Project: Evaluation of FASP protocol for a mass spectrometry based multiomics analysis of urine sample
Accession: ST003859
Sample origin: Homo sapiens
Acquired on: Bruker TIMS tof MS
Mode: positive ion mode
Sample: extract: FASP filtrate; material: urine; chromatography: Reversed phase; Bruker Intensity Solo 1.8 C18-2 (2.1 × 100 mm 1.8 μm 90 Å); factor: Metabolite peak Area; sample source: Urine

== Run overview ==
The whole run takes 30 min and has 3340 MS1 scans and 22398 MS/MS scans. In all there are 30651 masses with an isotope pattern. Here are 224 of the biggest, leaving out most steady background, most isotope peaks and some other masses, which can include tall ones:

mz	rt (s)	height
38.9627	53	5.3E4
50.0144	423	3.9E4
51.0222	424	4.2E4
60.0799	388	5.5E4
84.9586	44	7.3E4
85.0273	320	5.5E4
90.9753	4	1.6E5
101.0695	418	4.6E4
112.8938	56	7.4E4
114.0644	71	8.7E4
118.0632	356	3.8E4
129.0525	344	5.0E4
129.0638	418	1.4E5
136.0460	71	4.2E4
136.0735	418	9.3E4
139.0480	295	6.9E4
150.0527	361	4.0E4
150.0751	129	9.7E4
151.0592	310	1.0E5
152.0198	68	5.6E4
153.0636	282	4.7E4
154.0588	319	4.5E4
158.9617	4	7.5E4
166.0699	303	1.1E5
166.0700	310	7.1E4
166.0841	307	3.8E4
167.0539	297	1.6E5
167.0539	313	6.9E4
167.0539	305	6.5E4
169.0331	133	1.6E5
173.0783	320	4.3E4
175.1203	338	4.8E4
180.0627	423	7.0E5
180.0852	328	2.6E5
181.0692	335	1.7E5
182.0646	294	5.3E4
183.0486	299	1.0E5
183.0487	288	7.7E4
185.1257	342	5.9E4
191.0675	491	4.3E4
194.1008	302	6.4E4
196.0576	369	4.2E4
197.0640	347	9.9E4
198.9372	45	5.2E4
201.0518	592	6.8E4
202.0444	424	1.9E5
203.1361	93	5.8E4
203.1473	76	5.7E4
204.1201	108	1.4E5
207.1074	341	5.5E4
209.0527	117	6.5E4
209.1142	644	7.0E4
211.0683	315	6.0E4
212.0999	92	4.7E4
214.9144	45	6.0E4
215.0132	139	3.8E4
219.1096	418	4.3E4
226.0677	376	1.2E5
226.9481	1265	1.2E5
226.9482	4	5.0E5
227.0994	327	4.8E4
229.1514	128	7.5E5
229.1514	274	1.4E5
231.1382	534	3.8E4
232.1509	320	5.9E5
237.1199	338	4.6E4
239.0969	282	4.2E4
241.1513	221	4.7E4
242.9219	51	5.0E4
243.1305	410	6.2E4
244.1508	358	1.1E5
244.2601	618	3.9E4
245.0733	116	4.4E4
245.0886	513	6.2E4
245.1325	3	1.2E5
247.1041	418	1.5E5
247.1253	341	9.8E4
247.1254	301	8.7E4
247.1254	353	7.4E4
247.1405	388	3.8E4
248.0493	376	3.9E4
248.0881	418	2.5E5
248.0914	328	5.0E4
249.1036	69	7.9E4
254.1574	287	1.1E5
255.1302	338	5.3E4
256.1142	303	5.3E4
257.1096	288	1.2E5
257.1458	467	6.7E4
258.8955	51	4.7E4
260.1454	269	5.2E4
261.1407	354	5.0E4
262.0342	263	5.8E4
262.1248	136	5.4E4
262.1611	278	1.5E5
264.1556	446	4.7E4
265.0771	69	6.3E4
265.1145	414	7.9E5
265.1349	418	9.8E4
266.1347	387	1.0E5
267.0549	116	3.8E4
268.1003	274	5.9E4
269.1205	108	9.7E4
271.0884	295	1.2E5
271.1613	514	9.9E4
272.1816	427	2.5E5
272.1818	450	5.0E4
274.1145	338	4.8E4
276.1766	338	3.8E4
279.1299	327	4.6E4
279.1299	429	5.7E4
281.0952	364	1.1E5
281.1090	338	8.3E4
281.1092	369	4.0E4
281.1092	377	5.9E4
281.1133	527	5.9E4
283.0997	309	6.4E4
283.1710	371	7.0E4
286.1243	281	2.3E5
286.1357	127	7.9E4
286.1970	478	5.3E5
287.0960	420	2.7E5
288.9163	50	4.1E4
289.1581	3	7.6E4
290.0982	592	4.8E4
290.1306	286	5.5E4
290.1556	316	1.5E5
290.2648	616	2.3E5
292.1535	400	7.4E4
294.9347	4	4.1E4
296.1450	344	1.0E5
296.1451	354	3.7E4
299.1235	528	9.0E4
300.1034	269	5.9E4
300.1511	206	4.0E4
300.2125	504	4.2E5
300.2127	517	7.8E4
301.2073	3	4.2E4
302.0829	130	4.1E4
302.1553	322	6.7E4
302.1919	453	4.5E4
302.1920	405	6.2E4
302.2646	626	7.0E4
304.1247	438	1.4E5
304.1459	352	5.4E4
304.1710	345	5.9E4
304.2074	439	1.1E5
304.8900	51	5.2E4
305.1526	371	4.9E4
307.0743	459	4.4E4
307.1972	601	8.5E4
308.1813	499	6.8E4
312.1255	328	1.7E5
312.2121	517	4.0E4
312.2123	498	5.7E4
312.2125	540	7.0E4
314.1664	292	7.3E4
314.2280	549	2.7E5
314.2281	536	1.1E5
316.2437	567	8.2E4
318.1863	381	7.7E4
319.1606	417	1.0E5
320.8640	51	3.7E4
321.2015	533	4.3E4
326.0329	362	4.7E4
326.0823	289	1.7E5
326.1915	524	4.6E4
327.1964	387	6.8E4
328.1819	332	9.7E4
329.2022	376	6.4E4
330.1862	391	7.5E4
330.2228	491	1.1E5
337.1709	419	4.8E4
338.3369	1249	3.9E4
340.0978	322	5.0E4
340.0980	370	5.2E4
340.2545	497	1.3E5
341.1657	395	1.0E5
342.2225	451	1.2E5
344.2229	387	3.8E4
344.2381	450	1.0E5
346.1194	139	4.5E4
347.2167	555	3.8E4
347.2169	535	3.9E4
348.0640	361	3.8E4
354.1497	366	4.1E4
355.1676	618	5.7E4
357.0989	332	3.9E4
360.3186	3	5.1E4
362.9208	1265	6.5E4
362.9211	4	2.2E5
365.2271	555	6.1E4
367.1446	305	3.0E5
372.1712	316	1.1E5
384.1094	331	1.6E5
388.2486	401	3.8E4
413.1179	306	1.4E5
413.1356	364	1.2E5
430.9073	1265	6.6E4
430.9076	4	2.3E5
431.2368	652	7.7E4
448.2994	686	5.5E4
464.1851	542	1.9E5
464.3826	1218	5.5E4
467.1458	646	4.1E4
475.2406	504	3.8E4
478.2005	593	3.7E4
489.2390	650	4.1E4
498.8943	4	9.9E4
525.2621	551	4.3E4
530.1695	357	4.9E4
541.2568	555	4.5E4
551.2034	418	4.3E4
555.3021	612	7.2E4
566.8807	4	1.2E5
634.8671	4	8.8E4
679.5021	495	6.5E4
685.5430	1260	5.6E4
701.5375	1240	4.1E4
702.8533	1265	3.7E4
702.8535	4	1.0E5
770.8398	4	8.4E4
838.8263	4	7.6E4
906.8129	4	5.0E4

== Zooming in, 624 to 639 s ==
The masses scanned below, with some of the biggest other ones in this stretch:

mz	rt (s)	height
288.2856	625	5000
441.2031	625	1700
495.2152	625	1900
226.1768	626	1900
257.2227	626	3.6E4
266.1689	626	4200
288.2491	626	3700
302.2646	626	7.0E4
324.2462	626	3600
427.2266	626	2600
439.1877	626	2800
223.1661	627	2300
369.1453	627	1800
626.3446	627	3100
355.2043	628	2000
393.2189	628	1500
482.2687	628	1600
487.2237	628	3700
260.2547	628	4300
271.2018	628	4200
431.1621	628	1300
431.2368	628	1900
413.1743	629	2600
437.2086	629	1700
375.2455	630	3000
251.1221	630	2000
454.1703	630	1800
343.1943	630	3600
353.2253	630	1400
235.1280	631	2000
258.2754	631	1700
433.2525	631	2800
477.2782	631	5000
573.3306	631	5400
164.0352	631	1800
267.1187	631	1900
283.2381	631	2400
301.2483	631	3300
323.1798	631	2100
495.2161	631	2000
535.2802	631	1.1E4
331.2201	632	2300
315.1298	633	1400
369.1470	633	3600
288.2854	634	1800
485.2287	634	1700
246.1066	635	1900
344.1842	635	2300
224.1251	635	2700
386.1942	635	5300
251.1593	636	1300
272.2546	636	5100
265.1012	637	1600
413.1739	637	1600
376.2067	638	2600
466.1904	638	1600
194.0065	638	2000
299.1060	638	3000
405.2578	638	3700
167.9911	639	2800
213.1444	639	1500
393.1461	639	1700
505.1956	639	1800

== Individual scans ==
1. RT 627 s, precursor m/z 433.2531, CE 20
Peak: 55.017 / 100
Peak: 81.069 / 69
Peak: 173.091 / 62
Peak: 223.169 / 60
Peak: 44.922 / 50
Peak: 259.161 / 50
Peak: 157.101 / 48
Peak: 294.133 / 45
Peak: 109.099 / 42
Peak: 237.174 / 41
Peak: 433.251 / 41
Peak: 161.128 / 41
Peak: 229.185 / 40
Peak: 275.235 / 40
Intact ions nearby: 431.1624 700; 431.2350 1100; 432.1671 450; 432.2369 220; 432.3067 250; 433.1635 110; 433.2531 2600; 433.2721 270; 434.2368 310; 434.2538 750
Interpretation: Ion formula probably C25H37O6+. This scan alone may not settle the call. Much of the strong signal is not assigned to this ion.

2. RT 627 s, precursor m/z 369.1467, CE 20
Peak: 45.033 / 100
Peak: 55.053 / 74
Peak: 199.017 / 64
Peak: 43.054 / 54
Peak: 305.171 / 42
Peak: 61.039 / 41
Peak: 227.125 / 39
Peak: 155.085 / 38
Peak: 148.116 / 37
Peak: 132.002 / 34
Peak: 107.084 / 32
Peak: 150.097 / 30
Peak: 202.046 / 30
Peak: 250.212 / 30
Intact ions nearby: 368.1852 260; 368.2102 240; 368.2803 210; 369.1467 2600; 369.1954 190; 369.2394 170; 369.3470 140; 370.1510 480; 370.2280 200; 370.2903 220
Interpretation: By mass alone: 55.053 C4H7+, 45.033 C2H5O+, 43.054 C3H7+. Formula candidates: C17H25N2O5S+ 0.08. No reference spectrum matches.

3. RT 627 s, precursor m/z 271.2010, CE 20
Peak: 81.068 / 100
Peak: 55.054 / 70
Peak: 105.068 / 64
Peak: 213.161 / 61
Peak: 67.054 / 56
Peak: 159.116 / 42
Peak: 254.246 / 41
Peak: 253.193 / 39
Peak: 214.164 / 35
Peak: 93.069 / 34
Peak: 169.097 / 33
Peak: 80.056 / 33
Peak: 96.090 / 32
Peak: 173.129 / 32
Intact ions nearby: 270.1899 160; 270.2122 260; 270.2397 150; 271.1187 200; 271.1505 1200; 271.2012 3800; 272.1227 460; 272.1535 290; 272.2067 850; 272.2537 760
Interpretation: Ion formula probably C19H27O+. This scan alone may not settle the call. (p = 0.85).
Peak assignments: 55.054 C4H7+; 67.054 C5H7+; 81.068 C6H9+; 93.069 C7H9+; 105.068 C8H9+; 159.116 C12H15+; 213.161 C16H21+ loss of C3H6O; 253.193 C19H25+ loss of H2O

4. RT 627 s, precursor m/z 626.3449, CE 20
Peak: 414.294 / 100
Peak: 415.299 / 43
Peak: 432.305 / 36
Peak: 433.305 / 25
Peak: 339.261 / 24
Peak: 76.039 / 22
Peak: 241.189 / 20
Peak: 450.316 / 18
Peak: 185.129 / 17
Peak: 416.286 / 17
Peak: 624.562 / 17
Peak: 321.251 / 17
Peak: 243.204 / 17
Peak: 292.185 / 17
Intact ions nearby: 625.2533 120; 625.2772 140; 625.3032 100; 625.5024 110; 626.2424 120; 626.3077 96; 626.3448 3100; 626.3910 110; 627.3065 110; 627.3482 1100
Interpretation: Ion C32H52NO11+, likely [M+H]+ of C32H51NO11; structure open. This scan alone may not settle the call. (p = 0.70).
Peak assignments: 76.039 C2H6NO2+; 185.129 C14H17+; 433.305 C30H41O2+; 450.316 C26H44NO5+
Ranked candidates for C32H51NO11 [M+H]+: Glycochenodeoxycholic acid 3-glucuronide, CC(CCC(=O)NCC(=O)O)C1CCC2C3C(O)CC4CC(OC5OC(C(=O)O)C(O)C(O)C5O)CCC4(C)C3CCC12C (23%); none of these (77%)

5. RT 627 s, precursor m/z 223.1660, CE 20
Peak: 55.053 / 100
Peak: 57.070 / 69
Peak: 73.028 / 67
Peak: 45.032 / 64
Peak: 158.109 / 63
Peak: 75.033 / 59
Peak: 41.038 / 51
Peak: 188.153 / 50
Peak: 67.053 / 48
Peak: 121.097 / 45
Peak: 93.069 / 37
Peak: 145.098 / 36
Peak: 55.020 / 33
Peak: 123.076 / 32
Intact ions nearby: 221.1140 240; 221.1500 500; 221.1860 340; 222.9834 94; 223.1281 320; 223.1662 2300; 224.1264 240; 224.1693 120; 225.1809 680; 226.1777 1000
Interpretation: The ion is C14H23O2+. This scan alone may not settle the call. (p = 0.93).
Peak assignments: 41.038 C3H5+; 45.032 C2H5O+; 55.053 C4H7+; 57.070 C4H9+; 67.053 C5H7+; 73.028 C3H5O2+; 93.069 C7H9+

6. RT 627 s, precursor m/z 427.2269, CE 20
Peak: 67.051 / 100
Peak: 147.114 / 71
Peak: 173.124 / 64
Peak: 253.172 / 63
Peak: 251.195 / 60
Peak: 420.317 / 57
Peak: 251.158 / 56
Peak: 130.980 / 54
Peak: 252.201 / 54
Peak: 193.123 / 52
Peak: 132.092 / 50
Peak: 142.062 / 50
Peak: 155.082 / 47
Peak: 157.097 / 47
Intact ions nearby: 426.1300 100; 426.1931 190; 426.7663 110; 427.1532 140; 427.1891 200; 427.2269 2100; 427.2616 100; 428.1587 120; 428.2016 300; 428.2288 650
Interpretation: Ion formula probably C22H35O8+. This scan alone may not settle the call. Much of the strong signal is not assigned to this ion.

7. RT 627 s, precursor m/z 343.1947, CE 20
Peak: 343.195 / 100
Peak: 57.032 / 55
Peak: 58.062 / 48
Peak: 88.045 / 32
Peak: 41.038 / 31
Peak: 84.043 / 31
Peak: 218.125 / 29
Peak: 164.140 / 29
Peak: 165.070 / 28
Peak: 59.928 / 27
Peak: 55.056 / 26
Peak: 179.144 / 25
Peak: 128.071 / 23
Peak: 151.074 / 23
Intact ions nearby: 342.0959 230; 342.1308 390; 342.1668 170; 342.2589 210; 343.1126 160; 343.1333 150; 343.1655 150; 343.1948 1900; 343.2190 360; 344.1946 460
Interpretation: By mass alone: 57.032 C3H5O+, 41.038 C3H5+. Formula: undetermined. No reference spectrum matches.

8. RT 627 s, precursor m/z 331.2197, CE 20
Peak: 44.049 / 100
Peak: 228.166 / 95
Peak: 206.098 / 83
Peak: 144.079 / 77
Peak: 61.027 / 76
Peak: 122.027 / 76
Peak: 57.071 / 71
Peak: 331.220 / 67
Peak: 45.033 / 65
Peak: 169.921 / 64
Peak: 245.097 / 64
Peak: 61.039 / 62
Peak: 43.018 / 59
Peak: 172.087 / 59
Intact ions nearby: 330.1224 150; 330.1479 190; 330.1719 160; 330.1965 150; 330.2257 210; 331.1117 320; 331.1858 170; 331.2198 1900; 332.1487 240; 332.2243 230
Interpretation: By mass alone: 61.027 C2H5O2+, 57.071 C4H9+, 45.033 C2H5O+, 44.049 C2H6N+, 43.018 C2H3O+. Formula: undetermined. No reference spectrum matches.

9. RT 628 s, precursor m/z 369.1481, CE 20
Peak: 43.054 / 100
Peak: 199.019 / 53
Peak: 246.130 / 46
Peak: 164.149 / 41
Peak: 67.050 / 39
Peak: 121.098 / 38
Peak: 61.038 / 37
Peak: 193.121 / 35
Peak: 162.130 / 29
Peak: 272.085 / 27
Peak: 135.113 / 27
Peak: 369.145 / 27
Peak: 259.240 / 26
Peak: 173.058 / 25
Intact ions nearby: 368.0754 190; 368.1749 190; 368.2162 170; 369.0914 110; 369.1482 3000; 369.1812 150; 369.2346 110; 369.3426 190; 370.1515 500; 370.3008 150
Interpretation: By mass alone: 43.054 C3H7+. Formula: undetermined. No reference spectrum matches.

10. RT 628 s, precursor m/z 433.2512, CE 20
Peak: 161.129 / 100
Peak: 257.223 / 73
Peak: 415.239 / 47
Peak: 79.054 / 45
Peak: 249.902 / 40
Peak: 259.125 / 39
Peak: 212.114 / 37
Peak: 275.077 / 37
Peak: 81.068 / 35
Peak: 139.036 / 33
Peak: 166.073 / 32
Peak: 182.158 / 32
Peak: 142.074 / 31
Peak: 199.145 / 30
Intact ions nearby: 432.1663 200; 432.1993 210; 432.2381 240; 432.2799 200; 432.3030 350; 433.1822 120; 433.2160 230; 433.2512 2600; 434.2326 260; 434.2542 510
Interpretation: Ion formula probably C25H37O6+. This scan alone may not settle the call. Much of the strong signal is not assigned to this ion.

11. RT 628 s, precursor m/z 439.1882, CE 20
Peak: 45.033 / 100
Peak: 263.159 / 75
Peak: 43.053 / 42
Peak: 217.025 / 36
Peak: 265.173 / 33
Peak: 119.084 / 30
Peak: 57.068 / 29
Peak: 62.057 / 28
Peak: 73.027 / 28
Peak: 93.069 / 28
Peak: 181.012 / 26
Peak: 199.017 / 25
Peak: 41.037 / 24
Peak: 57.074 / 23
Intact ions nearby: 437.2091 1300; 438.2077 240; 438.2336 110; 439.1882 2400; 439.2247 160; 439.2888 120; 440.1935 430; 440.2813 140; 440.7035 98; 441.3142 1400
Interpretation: Neutral losses: C6H8O6 to 263.159. By mass alone: 73.027 C3H5O2+, 57.068 C4H9+, 45.033 C2H5O+, 43.053 C3H7+, 41.037 C3H5+. Formula: undetermined. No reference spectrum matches.

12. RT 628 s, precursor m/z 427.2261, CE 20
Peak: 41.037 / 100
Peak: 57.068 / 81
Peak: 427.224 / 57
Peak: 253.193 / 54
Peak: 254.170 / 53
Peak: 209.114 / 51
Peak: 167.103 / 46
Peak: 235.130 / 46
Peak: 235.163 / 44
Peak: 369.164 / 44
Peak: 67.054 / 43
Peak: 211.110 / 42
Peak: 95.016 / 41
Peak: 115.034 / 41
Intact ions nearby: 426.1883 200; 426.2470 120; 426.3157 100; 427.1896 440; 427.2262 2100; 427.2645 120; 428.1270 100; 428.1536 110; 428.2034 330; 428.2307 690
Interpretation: By mass alone: 57.068 C4H9+, 41.037 C3H5+. Formula: undetermined. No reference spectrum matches.

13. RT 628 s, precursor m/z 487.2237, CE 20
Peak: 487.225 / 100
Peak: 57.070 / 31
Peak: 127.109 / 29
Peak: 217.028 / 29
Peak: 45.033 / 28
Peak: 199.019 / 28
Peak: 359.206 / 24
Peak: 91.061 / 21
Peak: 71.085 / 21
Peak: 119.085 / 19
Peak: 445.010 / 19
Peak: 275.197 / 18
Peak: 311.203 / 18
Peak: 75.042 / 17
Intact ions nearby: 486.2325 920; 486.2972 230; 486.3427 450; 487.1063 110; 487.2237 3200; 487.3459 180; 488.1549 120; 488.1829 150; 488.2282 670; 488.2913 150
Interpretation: Ion formula probably C25H36NaO8+. This scan alone may not settle the call. (p = 0.82).
Peak assignments: 45.033 C2H5O+; 57.070 C4H9+; 71.085 C5H11+; 75.042 C3H7O2+; 119.085 C9H11+; 199.019 C6H8NaO6+; 311.203 C14H31O7+; 487.225 precursor

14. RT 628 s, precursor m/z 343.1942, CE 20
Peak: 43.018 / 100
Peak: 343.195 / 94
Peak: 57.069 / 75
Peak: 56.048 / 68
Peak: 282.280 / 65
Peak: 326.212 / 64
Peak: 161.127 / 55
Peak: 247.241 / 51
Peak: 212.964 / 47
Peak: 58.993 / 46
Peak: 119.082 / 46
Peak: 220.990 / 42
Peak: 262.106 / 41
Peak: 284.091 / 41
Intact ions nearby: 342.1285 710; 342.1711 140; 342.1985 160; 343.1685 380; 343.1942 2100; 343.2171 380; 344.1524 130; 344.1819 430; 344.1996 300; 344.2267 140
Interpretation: By mass alone: 57.069 C4H9+, 56.048 C3H6N+, 43.018 C2H3O+. Formula: undetermined. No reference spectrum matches.

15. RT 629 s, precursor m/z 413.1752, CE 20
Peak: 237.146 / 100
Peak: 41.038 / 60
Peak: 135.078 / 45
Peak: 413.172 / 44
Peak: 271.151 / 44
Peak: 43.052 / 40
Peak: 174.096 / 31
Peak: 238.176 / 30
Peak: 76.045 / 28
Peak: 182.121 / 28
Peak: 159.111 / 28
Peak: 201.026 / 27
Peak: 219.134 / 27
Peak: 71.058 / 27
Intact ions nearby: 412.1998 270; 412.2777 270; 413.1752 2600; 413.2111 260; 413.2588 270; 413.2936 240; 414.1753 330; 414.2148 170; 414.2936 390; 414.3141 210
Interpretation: Neutral losses: C6H8O6 to 237.146. By mass alone: 41.038 C3H5+. Formula: undetermined. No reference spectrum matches.

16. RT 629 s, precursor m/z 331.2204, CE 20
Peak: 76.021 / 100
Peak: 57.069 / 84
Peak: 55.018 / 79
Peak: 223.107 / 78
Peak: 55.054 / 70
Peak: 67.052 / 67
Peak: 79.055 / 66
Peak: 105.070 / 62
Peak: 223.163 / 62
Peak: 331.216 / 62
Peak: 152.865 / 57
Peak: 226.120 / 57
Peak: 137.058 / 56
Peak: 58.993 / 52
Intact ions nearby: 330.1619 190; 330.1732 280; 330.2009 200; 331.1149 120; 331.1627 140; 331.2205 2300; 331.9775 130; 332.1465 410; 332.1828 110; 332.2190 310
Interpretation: By mass alone: 79.055 C6H7+, 57.069 C4H9+, 55.054 C4H7+, 55.018 C3H3O+. Formula: undetermined. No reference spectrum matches.

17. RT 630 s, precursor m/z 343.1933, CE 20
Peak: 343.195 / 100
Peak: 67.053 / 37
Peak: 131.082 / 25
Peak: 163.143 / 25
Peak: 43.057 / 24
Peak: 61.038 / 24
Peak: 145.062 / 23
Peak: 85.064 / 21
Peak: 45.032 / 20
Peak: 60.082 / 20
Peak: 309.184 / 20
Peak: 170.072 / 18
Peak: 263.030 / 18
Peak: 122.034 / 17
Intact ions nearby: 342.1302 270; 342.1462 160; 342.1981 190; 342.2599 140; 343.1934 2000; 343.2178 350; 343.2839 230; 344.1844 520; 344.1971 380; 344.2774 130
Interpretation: By mass alone: 60.082 C3H10N+, 45.032 C2H5O+. Formula: undetermined. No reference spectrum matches.

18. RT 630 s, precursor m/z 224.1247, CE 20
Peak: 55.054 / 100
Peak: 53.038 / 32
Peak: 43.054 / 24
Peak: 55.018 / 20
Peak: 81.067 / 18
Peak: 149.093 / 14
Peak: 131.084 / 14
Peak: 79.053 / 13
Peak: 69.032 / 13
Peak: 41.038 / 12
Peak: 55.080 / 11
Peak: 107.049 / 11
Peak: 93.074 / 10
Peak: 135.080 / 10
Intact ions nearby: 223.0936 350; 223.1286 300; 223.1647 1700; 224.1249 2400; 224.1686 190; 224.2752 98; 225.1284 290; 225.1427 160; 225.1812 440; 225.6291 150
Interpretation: The ion is C12H18NO3+. This scan alone may not settle the call. (p = 0.95).
Peak assignments: 41.038 C3H5+; 43.054 C3H7+; 53.038 C4H5+; 55.018 C3H3O+; 55.054 C4H7+; 69.032 C4H5O+; 79.053 C6H7+; 107.049 C7H7O+; 131.084 C10H11+ loss of C2H7NO3; 135.080 C9H11O+ loss of C3H7NO2

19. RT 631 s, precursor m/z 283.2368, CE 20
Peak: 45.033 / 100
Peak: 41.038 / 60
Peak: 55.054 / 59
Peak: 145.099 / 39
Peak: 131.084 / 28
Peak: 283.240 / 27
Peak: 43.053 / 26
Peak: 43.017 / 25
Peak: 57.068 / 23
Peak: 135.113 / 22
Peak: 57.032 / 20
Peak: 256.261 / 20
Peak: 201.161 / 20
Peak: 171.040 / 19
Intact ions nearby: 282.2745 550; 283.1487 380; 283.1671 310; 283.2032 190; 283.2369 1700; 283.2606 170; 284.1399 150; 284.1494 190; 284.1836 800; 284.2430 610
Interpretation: By mass alone: 57.068 C4H9+, 57.032 C3H5O+, 55.054 C4H7+, 45.033 C2H5O+, 43.053 C3H7+, 43.017 C2H3O+, 41.038 C3H5+. Formula candidates: C16H31N2O2+ 0.45. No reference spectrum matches. The spectrum may be mixed.

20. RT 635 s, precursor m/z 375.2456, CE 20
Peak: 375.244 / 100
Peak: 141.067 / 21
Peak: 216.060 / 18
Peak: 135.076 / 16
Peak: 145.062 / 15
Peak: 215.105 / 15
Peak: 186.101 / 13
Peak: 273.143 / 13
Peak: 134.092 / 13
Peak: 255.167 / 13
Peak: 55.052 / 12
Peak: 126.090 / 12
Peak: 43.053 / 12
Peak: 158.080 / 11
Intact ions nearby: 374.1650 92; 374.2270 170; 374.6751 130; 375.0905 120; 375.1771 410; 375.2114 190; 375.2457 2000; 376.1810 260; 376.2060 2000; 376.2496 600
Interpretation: By mass alone: 55.052 C4H7+, 43.053 C3H7+. Formula: undetermined. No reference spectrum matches.

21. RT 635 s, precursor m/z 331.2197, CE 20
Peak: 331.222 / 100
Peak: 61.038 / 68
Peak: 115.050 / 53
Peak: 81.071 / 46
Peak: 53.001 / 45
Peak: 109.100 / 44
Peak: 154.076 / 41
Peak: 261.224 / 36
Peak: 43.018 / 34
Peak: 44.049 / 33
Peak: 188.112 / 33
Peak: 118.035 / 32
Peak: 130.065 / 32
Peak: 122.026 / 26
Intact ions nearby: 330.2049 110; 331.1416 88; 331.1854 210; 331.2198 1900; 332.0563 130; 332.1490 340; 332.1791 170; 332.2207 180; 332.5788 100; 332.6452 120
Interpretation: By mass alone: 81.071 C6H9+, 44.049 C2H6N+, 43.018 C2H3O+. Formula candidates: C16H31N2O5+ 0.17. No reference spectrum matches.

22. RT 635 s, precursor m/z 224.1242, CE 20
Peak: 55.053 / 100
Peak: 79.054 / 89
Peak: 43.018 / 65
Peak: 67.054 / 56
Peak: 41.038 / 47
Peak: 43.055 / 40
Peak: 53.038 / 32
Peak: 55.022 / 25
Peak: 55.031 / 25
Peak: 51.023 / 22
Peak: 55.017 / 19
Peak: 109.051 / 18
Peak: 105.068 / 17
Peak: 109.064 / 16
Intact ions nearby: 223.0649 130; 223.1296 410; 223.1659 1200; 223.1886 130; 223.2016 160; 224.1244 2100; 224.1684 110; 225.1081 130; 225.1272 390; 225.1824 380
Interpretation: The ion is C12H18NO3+. This scan alone may not settle the call. (p = 0.94).
Peak assignments: 41.038 C3H5+; 43.018 C2H3O+; 43.055 C3H7+; 51.023 C4H3+; 53.038 C4H5+; 55.017 C3H3O+; 55.053 C4H7+; 67.054 C5H7+; 79.054 C6H7+; 105.068 C8H9+; 109.064 C7H9O+

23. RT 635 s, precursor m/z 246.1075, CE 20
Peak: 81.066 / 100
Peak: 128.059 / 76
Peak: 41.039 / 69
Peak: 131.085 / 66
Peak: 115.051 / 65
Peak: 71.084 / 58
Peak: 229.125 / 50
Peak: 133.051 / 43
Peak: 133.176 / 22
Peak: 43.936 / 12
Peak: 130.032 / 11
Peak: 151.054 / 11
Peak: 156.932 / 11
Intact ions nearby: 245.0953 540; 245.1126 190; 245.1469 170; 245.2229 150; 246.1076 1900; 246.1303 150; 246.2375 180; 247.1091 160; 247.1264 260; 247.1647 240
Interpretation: Ion formula probably C12H17NNaO3+. Another ion of the same compound would help confirm this. (p = 0.60).
Peak assignments: 41.039 C3H5+; 71.084 C5H11+; 131.085 C10H11+; 151.054 C12H7+

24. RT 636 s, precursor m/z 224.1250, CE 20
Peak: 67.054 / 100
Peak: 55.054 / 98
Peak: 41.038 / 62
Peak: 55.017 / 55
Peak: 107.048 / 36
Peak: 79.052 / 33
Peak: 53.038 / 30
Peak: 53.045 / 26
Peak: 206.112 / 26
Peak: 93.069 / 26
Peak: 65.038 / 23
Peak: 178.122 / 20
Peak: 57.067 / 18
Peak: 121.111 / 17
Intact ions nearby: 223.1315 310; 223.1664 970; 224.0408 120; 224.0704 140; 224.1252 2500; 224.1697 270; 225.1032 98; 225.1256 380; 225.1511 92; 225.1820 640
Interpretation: Ion formula probably C12H18NO3+. (p = 0.58).
Peak assignments: 41.038 C3H5+; 53.038 C4H5+; 55.017 C3H3O+; 55.054 C4H7+; 65.038 C5H5+; 67.054 C5H7+; 93.069 C7H9+; 107.048 C7H7O+; 178.122 C11H16NO+ loss of CH2O2
Ranked candidates for C12H17NO3 [M+H]+: CC(C)(C)C1CCc2onc(C(=O)O)c2C1 (15%); none of these (85%)

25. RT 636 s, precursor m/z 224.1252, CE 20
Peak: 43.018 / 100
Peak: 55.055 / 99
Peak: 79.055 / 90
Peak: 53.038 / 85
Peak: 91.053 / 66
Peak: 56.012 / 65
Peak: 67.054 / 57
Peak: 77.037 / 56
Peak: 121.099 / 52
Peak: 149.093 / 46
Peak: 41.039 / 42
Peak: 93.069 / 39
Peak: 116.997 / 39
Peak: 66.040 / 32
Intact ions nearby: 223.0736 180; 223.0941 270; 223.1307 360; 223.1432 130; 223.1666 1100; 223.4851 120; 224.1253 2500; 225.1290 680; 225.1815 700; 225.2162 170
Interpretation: The ion is C12H18NO3+. This scan alone may not settle the call. (p = 0.92).
Peak assignments: 41.039 C3H5+; 43.018 C2H3O+; 53.038 C4H5+; 55.055 C4H7+; 56.012 C2H2NO+; 67.054 C5H7+; 77.037 C6H5+; 79.055 C6H7+; 91.053 C7H7+; 93.069 C7H9+

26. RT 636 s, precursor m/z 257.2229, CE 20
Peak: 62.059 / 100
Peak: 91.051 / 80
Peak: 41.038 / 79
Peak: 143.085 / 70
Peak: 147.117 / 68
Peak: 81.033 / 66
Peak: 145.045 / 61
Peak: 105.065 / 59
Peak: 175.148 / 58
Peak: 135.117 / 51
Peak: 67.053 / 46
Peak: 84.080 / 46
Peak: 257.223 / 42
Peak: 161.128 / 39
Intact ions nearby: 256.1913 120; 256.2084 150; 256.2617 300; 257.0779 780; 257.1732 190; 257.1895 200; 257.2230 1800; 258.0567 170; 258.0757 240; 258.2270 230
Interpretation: By mass alone: 135.117 C10H15+, 84.080 C5H10N+, 62.059 C2H8NO+, 41.038 C3H5+. Possible markers: 84.080 (lysine or pipecolate immonium). Formula candidates: C14H29N2O2+ 0.12. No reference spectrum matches.

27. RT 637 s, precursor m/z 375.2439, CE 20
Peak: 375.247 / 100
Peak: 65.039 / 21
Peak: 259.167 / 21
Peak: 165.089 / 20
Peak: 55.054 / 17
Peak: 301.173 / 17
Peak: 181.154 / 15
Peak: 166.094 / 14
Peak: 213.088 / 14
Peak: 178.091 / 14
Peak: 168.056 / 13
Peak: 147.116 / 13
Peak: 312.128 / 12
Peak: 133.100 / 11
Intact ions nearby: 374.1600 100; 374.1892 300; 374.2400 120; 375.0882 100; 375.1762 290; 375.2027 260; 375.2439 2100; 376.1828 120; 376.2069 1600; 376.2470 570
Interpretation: By mass alone: 55.054 C4H7+. Formula: undetermined. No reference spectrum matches.

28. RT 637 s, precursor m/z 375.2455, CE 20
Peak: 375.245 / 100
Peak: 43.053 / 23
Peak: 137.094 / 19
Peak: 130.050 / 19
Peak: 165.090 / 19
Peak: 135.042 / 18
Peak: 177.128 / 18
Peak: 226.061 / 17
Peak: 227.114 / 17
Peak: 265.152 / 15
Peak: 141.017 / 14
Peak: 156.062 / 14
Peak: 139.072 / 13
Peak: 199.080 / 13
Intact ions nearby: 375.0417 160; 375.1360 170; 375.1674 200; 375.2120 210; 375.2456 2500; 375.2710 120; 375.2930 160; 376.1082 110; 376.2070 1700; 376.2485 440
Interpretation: By mass alone: 43.053 C3H7+. Formula candidates: C18H35N2O6+ 0.22. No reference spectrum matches.

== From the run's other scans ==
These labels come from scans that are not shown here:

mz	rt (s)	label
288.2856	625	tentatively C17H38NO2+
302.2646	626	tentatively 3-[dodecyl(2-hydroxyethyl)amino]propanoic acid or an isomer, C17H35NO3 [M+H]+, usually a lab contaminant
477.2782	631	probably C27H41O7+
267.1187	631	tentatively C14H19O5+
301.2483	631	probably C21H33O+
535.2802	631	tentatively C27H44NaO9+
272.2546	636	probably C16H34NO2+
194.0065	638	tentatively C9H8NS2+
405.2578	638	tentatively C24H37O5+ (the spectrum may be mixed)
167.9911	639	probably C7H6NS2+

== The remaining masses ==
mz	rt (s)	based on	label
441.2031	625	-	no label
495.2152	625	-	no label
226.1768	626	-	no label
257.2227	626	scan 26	no label
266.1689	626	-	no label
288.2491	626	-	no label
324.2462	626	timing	probably [M+Na]+ of the molecule that gives 302.2646 (C17H35NO3), usually a lab contaminant
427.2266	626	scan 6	tentatively C22H35O8+ (the spectrum may be mixed)
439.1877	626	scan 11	no label
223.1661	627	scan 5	probably C14H23O2+
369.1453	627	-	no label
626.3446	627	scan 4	probably C32H51NO11 [M+H]+
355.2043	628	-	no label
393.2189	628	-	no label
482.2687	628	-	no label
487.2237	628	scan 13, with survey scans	probably an isotope peak of 485.2287, and not the ion that its scan alone suggests
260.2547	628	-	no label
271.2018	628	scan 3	tentatively C19H27O+
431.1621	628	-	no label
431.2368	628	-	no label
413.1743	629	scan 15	no label
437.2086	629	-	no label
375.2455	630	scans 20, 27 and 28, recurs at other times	no label (perhaps background, or a peak's tail)
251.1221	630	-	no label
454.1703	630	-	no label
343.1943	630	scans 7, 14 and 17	no label
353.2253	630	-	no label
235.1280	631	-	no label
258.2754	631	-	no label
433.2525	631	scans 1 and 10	tentatively C25H37O6+ (the spectrum may be mixed)
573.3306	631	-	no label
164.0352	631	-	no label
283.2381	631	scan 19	no label
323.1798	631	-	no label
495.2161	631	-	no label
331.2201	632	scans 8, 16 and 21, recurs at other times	no label (perhaps background, or a peak's tail)
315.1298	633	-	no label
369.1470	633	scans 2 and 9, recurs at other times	no label (perhaps background, or a peak's tail)
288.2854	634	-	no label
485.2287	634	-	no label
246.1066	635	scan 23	tentatively C12H17NNaO3+
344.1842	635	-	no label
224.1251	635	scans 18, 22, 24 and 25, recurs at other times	probably C12H18NO3+ (perhaps background, or a peak's tail)
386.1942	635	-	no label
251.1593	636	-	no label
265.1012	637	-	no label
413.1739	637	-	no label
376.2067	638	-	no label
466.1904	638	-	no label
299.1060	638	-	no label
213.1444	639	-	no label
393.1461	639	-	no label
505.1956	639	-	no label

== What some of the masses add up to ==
- At 626 s, 2 masses probably come from one molecule, tentatively 3-[dodecyl(2-hydroxyethyl)amino]propanoic acid or an isomer (C17H35NO3), usually a lab contaminant: 302.2646 [M+H]+ and 324.2462 [M+Na]+.